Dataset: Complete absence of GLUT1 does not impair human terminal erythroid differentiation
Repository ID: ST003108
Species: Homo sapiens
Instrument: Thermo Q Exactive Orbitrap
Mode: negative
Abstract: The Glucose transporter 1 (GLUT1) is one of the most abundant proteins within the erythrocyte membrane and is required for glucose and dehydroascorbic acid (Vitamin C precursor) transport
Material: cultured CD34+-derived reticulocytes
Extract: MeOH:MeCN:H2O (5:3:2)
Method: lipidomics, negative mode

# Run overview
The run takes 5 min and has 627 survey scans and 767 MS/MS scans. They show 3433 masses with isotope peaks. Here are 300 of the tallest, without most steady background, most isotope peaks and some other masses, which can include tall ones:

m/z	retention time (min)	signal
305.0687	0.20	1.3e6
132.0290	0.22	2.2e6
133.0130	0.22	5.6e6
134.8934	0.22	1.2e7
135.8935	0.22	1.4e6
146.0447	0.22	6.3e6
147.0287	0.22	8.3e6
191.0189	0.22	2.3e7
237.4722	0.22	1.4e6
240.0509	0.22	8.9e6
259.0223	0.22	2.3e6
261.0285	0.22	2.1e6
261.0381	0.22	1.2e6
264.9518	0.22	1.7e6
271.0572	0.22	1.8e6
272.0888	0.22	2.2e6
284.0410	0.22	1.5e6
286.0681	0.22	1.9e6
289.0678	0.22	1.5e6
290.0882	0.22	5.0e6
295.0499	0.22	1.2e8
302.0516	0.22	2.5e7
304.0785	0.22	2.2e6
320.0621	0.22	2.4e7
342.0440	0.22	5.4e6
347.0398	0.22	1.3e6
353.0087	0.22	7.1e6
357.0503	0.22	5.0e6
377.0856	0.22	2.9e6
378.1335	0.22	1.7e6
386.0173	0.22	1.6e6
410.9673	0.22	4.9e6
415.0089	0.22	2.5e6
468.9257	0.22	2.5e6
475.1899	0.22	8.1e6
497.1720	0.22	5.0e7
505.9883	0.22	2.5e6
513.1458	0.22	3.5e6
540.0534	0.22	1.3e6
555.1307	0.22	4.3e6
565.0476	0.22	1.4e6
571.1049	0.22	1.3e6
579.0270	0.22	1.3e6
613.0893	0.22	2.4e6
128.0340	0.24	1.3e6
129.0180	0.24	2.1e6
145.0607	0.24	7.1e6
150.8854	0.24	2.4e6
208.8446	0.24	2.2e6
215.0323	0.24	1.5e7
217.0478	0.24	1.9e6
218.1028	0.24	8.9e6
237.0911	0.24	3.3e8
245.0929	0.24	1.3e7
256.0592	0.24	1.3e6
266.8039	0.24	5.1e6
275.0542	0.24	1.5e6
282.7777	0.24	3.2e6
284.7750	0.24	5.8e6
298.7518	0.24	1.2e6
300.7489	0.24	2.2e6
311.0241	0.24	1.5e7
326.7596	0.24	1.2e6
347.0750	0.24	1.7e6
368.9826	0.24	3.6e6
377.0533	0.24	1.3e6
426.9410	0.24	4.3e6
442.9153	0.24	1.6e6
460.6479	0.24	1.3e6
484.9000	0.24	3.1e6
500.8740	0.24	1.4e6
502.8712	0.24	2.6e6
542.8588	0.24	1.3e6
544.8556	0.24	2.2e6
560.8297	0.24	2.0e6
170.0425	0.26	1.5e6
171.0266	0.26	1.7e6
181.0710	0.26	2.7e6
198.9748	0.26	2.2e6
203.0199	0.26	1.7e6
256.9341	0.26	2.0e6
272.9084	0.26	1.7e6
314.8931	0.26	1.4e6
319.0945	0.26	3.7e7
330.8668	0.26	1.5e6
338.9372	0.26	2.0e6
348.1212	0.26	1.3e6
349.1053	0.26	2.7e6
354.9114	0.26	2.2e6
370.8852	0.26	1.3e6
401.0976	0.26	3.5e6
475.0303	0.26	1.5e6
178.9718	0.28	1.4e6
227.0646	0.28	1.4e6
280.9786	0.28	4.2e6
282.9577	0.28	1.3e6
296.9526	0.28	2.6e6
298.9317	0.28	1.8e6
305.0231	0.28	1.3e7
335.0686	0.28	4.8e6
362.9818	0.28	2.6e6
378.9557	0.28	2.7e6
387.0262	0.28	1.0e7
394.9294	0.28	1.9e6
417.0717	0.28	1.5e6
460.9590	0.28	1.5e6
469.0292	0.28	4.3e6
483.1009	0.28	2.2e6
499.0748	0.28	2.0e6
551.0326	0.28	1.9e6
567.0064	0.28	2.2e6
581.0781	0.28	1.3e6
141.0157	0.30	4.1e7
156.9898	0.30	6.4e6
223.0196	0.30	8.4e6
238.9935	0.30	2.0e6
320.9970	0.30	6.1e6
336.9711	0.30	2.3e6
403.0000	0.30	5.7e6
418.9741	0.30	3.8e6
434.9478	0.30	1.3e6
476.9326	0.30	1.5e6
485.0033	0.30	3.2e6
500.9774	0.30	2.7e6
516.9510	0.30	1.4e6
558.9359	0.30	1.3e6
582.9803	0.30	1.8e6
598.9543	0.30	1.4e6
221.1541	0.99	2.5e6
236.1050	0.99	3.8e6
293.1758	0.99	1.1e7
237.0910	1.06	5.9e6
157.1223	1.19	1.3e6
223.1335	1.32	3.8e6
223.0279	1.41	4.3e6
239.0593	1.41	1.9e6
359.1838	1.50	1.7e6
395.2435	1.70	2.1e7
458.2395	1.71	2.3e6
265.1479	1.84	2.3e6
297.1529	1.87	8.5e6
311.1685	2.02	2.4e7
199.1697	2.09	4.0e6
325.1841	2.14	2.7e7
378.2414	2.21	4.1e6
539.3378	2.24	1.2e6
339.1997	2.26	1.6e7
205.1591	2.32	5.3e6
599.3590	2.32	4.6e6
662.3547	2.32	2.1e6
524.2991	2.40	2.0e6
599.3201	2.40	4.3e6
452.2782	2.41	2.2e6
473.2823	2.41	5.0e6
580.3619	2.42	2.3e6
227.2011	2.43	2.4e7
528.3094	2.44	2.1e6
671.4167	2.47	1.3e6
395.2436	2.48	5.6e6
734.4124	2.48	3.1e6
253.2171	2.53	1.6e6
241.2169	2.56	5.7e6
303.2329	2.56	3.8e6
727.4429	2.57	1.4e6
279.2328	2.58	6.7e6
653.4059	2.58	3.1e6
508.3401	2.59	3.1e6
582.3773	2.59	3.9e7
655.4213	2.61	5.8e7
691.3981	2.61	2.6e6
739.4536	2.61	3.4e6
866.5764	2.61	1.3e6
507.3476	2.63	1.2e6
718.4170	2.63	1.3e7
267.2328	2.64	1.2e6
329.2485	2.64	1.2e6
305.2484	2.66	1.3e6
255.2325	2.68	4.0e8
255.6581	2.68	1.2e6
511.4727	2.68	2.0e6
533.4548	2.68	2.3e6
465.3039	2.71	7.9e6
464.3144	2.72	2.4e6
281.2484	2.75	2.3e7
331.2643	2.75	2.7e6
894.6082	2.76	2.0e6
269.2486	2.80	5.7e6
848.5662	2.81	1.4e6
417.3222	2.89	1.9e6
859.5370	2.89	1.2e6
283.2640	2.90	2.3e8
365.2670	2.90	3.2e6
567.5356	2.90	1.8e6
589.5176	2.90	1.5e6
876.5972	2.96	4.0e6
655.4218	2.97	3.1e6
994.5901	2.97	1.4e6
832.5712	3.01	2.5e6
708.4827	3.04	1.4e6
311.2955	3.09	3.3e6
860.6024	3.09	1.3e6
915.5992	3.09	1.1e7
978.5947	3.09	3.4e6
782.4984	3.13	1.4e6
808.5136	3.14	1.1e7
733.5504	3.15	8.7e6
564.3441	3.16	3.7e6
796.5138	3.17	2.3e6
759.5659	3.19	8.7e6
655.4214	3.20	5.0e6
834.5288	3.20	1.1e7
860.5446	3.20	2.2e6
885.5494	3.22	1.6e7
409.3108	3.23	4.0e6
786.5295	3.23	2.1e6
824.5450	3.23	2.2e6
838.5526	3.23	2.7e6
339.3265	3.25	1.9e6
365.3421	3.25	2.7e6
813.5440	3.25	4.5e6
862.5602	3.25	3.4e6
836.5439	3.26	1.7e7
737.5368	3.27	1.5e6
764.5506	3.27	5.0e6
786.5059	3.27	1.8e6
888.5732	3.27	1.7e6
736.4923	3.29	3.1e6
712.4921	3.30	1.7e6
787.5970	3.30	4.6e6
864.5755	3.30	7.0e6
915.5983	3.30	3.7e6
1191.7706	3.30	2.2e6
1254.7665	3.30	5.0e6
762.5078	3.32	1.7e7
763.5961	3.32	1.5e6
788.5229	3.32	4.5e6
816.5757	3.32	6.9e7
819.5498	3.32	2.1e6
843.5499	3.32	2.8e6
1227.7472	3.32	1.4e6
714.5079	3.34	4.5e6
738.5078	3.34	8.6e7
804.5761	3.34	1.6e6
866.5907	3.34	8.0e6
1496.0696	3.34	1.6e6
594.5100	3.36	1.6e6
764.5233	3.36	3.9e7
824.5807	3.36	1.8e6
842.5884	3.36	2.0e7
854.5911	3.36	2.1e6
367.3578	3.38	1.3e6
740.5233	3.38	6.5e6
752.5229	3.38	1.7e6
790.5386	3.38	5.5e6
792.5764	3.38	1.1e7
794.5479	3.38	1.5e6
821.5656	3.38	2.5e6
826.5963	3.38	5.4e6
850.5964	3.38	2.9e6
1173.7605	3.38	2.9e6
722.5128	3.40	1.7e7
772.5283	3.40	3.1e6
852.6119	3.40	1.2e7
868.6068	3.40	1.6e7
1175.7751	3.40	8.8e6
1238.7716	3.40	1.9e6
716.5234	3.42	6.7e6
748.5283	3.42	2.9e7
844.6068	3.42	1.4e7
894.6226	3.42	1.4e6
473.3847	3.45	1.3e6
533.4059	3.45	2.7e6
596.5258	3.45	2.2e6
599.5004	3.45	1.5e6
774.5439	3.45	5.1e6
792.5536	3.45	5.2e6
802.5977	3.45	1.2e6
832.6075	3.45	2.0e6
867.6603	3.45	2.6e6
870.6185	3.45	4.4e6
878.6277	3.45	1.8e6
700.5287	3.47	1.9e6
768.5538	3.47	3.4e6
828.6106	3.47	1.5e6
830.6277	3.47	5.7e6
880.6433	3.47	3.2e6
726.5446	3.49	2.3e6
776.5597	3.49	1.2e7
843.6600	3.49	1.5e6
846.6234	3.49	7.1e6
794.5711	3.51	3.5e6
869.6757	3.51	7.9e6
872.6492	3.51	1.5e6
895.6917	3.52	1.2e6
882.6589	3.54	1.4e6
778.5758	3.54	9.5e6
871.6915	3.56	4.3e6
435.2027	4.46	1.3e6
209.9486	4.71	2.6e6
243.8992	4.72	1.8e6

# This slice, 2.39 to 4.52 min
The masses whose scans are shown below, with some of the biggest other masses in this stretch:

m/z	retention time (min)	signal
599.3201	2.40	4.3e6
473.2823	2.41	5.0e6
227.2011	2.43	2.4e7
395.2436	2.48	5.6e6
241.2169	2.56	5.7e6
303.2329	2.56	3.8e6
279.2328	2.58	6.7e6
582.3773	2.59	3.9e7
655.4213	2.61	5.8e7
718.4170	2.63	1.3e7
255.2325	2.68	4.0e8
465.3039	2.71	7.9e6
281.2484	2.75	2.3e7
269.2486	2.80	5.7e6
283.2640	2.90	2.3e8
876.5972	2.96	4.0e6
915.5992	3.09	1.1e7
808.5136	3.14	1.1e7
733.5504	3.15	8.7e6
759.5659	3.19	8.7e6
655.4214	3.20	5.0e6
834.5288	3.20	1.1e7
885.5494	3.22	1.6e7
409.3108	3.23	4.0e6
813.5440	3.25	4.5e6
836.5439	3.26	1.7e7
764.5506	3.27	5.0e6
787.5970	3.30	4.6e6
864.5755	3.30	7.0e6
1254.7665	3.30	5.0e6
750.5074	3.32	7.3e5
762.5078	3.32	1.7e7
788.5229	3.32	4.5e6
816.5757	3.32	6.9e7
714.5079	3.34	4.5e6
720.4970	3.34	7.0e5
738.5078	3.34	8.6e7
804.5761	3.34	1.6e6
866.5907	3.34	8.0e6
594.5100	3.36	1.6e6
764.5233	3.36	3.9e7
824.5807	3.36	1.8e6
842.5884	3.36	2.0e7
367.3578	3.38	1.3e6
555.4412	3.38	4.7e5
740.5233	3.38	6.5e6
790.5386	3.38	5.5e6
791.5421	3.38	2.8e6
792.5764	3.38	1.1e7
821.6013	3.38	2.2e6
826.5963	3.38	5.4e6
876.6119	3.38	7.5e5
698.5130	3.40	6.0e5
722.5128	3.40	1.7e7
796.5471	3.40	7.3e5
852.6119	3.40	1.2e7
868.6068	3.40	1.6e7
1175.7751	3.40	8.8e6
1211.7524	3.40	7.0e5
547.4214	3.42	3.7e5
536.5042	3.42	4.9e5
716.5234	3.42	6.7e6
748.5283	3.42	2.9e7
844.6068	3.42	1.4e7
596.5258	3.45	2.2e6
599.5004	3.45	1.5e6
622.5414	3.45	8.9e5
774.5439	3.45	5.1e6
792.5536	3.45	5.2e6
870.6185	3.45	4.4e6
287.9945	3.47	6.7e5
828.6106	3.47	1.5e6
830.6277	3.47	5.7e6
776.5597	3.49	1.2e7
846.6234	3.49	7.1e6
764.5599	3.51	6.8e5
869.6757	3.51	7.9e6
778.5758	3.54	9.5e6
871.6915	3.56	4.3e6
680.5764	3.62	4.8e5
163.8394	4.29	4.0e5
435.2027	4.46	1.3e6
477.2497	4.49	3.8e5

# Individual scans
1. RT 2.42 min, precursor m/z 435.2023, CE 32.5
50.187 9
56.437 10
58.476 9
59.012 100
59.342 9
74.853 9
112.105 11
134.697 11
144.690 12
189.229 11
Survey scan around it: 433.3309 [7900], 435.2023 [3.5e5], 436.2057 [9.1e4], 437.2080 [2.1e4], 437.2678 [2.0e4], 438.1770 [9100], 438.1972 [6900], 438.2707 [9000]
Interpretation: C23H31O8-; most likely C23H32O8 as [M-H]-. No structure assigned.

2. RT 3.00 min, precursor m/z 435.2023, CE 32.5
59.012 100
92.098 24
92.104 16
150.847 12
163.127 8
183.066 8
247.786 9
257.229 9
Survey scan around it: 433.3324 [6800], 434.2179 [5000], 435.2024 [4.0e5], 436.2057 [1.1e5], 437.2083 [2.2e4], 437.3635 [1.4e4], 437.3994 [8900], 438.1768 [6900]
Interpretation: Best ion formula, uncertain: C23H31O8-.

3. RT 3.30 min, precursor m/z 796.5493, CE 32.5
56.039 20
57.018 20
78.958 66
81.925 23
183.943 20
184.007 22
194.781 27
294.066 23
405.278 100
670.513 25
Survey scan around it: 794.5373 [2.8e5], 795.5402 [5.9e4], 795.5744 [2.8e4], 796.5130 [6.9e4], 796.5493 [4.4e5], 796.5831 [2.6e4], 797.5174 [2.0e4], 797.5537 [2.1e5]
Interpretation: Best ion formula, uncertain: C44H79NO9P-. This ion alone may not settle the call.

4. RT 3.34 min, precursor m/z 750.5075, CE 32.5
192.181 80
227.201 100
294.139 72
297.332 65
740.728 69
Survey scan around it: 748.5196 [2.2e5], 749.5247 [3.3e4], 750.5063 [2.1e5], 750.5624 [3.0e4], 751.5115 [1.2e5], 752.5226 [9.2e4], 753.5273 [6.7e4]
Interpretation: Likely the lipid PC 34:5 (C42H74NO8P, [M-H]-).

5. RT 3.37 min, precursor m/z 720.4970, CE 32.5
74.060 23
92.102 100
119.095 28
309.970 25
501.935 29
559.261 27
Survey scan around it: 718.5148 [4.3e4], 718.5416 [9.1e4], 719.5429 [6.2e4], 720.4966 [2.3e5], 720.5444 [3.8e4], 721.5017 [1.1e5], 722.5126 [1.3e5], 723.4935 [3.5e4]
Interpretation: Composition C41H71NO7P-; not identified further. This scan alone may not settle the call. Some main peaks are unassigned, so the spectrum may be mixed.

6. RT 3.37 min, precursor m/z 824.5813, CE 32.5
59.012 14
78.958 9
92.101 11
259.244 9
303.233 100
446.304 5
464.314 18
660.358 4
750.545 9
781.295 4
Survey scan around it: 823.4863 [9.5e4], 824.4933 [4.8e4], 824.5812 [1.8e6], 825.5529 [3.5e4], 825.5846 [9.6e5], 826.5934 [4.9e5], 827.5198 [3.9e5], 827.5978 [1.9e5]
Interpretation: A weak lead: PC O-36:5, C44H80NO7P, [M+CH3COO]-.
Peaks:
303.233 C20H31O2-
446.304 C30H40NO2-
464.314 C23H47NO6P-

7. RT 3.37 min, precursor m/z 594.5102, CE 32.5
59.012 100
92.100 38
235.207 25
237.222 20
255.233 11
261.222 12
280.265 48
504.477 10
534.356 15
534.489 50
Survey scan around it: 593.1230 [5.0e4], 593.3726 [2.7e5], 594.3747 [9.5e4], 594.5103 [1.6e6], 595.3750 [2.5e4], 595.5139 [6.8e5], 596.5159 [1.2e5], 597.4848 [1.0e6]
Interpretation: Best ion formula, uncertain: C36H68NO5-. This scan alone may not settle the call.

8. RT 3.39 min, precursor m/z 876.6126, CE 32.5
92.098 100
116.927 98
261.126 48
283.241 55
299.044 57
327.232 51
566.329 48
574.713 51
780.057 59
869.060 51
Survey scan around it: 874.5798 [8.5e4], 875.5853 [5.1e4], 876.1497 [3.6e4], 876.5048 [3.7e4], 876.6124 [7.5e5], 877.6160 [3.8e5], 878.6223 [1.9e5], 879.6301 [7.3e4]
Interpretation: Best ion formula, uncertain: C50H87NO9P-. This scan alone may not settle the call.

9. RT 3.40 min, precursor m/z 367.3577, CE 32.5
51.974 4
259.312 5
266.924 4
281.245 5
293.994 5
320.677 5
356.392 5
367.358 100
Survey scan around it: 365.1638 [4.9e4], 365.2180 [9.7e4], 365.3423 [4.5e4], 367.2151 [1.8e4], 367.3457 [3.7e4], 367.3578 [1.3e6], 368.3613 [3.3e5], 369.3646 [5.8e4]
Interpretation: Best ion formula, uncertain: C24H47O2-. Possibly formed in the source.

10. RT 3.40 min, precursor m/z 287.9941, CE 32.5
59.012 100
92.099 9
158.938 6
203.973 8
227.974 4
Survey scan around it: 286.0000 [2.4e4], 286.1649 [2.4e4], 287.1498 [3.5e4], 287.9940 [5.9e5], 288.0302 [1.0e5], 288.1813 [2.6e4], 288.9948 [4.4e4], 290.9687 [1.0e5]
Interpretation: Tentative formulas, best first: C8H8N3O5P2- 0.21. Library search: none.

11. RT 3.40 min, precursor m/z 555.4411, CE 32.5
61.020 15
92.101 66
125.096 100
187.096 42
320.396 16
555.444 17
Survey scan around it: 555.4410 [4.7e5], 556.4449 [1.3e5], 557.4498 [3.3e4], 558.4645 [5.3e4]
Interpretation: C36H59O4-; most likely C36H60O4 as [M-H]-. No structure assigned. This scan alone may not settle the call.
Peaks:
125.096 C8H13O-
187.096 C9H15O4-
555.444 C36H59O4- precursor
Chance of each structure for C36H60O4 [M-H]-:
CC(C)CCCC(C)C1CCC2C3CC=C4CC(OC(=O)CCCCCCCC(=O)O)CCC4(C)C3CCC12C 31%
CC(C)CCCC(C)C1CCC2C3CCC4=CC(OC(=O)CCCCCCCC(=O)O)CCC4(C)C3CCC12C 4%
none of these 65%

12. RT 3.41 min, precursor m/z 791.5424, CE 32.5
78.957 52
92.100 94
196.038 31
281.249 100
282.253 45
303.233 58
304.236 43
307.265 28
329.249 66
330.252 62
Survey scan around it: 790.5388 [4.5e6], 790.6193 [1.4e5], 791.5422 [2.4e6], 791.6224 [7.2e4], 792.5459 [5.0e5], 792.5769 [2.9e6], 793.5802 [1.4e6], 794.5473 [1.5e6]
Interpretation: Best ion formula, uncertain: C45H77NO8P-. The selected precursor is its M+1 isotope peak.

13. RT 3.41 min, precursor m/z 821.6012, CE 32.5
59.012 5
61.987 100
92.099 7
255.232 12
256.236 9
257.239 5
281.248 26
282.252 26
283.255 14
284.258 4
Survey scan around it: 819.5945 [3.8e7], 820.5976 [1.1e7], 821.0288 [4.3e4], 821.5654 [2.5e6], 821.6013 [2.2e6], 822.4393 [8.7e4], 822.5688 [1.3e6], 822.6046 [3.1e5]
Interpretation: Best ion formula, uncertain: C43H86N2O10P-. This ion alone may not settle the call. Some main peaks are unassigned, so the spectrum may be mixed. The spectrum may be mixed.

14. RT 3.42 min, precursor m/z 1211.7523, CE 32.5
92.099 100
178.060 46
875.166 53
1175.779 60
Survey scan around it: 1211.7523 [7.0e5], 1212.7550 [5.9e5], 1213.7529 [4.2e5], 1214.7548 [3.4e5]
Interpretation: Best ion formula, uncertain: C73H108ClO12-. This ion alone may not settle the call. Some main peaks are unassigned, so the spectrum may be mixed.

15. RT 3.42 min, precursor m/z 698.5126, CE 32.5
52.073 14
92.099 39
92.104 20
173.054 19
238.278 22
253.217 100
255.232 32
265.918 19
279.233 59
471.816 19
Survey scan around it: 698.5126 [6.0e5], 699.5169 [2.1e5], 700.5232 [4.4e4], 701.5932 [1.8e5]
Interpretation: C39H73NO7P-; most likely C39H74NO7P as [M-H]-. No structure assigned. Class: Glycerophospholipids. This scan alone may not settle the call.
Peaks:
253.217 C16H29O2-
255.232 C16H31O2-

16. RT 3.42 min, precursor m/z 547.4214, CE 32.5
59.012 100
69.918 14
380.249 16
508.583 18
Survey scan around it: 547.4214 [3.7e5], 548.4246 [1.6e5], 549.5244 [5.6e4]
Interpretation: Best ion formula, uncertain: C30H59O8-.

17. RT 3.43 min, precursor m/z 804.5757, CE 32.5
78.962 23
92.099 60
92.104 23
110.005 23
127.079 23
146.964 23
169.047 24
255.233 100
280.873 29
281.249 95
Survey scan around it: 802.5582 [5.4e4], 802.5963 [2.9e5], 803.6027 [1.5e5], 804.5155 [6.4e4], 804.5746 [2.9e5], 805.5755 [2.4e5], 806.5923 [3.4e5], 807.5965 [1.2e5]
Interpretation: Best ion formula, uncertain: C43H83NO10P-. Some main peaks are unassigned, so the spectrum may be mixed.

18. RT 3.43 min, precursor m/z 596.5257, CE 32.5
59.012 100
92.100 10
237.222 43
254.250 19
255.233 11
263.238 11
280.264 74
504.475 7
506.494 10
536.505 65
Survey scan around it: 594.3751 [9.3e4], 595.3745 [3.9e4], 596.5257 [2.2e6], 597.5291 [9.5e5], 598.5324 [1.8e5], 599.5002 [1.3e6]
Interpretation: Composition C36H70NO5-; not identified further.

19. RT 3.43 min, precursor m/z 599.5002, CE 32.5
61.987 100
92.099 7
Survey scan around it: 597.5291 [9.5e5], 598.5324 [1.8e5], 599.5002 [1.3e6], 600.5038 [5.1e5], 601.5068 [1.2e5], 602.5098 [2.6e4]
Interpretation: Comes out with scan 18, and the two masses fit one molecule, C34H67NO3, as [M+CH3COO]- there and [M+NO3]- here. From this scan alone: Likely inorganic or metal-containing ion.

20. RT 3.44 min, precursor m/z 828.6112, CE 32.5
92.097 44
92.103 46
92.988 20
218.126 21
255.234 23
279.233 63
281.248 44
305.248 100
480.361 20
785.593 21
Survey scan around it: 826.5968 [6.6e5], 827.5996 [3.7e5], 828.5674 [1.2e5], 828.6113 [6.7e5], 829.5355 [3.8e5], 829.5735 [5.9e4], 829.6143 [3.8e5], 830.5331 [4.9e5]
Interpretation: C46H87NO9P-; most likely C44H84NO7P as [M+CH3COO]-. No structure assigned. Class: Glycerophospholipids.
Peaks:
281.248 C18H33O2-
305.248 C20H33O2-
785.593 C44H84NO8P-•

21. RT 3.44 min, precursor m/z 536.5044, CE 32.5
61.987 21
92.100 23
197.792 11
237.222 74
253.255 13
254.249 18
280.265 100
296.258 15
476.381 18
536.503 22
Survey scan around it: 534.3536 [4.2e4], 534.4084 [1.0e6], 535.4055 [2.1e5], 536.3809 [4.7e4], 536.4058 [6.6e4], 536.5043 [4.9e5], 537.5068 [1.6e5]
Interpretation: Elutes with scan 18, and the two masses fit one molecule, C34H67NO3, as [M+CH3COO]- there and [M-H]- here. So this ion is probably C34H66NO3-.

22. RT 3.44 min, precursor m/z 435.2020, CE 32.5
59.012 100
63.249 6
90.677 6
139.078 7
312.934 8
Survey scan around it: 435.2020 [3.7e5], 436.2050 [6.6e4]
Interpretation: C23H31O8-; most likely C23H32O8 as [M-H]-. No structure assigned. Some main peaks are unassigned, so the spectrum may be mixed.

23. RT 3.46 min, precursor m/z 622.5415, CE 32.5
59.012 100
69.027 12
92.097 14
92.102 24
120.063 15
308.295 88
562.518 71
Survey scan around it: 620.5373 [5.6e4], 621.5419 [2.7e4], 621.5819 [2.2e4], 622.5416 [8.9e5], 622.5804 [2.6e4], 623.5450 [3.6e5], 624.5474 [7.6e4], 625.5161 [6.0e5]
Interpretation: Best ion formula, uncertain: C38H72NO5-.

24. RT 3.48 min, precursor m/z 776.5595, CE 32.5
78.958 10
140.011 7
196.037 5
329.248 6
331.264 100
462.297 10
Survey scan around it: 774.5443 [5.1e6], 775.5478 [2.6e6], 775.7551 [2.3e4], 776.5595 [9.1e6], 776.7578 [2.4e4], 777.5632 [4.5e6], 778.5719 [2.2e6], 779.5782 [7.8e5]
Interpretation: Composition C45H79NO7P-; not identified further.

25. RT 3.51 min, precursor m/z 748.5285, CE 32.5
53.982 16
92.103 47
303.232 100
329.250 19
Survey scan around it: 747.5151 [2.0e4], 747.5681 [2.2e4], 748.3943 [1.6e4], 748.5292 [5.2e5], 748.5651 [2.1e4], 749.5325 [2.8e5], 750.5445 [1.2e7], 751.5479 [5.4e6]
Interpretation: C43H75NO7P-; most likely C43H76NO7P as [M-H]-. No structure assigned. Class: Glycerophospholipids.
Peaks:
303.232 C20H31O2-

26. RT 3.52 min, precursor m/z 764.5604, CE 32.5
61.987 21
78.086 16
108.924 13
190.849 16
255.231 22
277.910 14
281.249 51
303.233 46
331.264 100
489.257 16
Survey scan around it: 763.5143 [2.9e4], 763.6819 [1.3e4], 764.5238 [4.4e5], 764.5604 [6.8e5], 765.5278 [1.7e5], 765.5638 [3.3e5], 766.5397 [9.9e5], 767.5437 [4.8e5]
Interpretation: Best ion formula, uncertain: C44H79NO7P-.

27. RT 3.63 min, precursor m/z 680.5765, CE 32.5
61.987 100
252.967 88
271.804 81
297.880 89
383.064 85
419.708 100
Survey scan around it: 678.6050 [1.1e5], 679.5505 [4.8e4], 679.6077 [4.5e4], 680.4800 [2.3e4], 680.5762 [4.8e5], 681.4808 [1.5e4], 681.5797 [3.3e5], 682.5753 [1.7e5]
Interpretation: Likely inorganic or metal-containing ion.

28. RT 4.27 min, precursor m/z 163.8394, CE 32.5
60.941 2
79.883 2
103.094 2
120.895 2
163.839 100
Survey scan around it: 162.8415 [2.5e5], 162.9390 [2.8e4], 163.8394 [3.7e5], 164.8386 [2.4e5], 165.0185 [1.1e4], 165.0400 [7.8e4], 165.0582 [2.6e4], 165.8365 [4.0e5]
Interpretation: Likely inorganic or metal-containing ion.

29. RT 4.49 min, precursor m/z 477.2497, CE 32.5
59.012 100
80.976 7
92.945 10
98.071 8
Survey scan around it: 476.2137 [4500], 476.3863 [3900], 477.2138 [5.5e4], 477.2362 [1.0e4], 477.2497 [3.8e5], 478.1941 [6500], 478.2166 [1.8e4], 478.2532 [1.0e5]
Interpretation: Best ion formula, uncertain: C26H37O8-. This scan alone may not settle the call. Some main peaks are unassigned, so the spectrum may be mixed.

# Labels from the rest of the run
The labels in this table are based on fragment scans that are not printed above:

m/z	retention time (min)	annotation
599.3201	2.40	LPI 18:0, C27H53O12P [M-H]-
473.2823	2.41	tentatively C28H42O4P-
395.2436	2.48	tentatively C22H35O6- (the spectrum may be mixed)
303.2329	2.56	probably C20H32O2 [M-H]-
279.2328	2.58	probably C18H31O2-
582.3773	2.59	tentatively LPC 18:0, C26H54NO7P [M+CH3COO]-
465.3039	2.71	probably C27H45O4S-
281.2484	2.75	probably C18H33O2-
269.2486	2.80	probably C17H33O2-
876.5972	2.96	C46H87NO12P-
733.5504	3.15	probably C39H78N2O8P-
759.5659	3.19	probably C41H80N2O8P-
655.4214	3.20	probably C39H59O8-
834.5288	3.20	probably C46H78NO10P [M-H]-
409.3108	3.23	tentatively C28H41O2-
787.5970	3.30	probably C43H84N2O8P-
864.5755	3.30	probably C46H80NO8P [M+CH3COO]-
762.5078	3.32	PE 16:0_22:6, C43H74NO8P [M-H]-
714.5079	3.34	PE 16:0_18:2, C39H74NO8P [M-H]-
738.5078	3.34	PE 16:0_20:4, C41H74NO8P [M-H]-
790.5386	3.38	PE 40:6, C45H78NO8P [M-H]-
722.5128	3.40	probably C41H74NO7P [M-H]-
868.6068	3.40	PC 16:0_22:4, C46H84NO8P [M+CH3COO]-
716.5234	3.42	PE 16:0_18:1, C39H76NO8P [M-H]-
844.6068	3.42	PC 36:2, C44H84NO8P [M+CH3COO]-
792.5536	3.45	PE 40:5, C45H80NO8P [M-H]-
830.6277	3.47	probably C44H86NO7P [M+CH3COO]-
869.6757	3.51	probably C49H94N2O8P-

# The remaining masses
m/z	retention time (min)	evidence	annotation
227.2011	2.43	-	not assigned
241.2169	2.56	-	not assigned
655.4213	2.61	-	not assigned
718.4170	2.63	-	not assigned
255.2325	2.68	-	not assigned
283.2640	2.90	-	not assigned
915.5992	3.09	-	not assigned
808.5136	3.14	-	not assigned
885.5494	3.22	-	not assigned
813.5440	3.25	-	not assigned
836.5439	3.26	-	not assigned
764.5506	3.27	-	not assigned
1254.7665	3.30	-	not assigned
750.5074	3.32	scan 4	likely PC 34:5, C42H74NO8P [M-H]-
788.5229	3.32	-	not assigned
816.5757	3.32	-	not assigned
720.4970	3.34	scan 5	probably C41H71NO7P- (the spectrum may be mixed)
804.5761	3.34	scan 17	tentatively C43H83NO10P- (the spectrum may be mixed)
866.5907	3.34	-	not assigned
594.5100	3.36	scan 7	tentatively C36H68NO5-
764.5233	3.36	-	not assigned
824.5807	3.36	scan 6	tentatively PC O-36:5, C44H80NO7P [M+CH3COO]-
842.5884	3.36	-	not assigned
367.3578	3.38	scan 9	tentatively C24H47O2-
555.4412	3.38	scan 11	probably C36H60O4 [M-H]-
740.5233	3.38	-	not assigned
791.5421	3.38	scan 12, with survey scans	probably an isotope peak of 790.5386
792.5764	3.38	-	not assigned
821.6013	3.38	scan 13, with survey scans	probably an isotope peak of 818.5914, and not the ion that its scan alone suggests
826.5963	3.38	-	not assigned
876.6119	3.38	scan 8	tentatively C50H87NO9P-
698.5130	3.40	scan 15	probably C39H74NO7P [M-H]-
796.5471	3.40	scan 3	tentatively C44H79NO9P-
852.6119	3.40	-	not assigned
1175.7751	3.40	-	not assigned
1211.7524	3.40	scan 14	tentatively C73H108ClO12- (the spectrum may be mixed)
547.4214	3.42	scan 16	tentatively C30H59O8-
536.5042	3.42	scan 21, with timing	probably [M-H]- of the molecule that gives 596.5258 (C34H67NO3)
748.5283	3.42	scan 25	probably C43H76NO7P [M-H]-
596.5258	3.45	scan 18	probably C36H70NO5-, which with 536.5042 and 599.5004 fits [M+CH3COO]- of C34H67NO3
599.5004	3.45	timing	probably [M+NO3]- of the molecule that gives 596.5258 (C34H67NO3)
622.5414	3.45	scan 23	tentatively C38H72NO5-
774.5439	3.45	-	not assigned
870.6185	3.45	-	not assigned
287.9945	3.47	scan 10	not assigned
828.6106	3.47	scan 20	probably C44H84NO7P [M+CH3COO]-
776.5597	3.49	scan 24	probably C45H79NO7P-
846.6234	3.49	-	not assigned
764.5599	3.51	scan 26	tentatively C44H79NO7P-
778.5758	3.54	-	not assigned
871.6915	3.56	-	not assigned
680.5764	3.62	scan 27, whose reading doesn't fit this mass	not assigned
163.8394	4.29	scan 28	probably an inorganic or metal-containing ion
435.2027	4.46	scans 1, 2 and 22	probably C23H32O8 [M-H]-
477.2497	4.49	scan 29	tentatively C26H37O8- (the spectrum may be mixed)

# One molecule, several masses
- At 3.45 min, 3 masses probably come from one molecule, C34H67NO3: 596.5258 [M+CH3COO]-, 536.5042 [M-H]- and 599.5004 [M+NO3]-.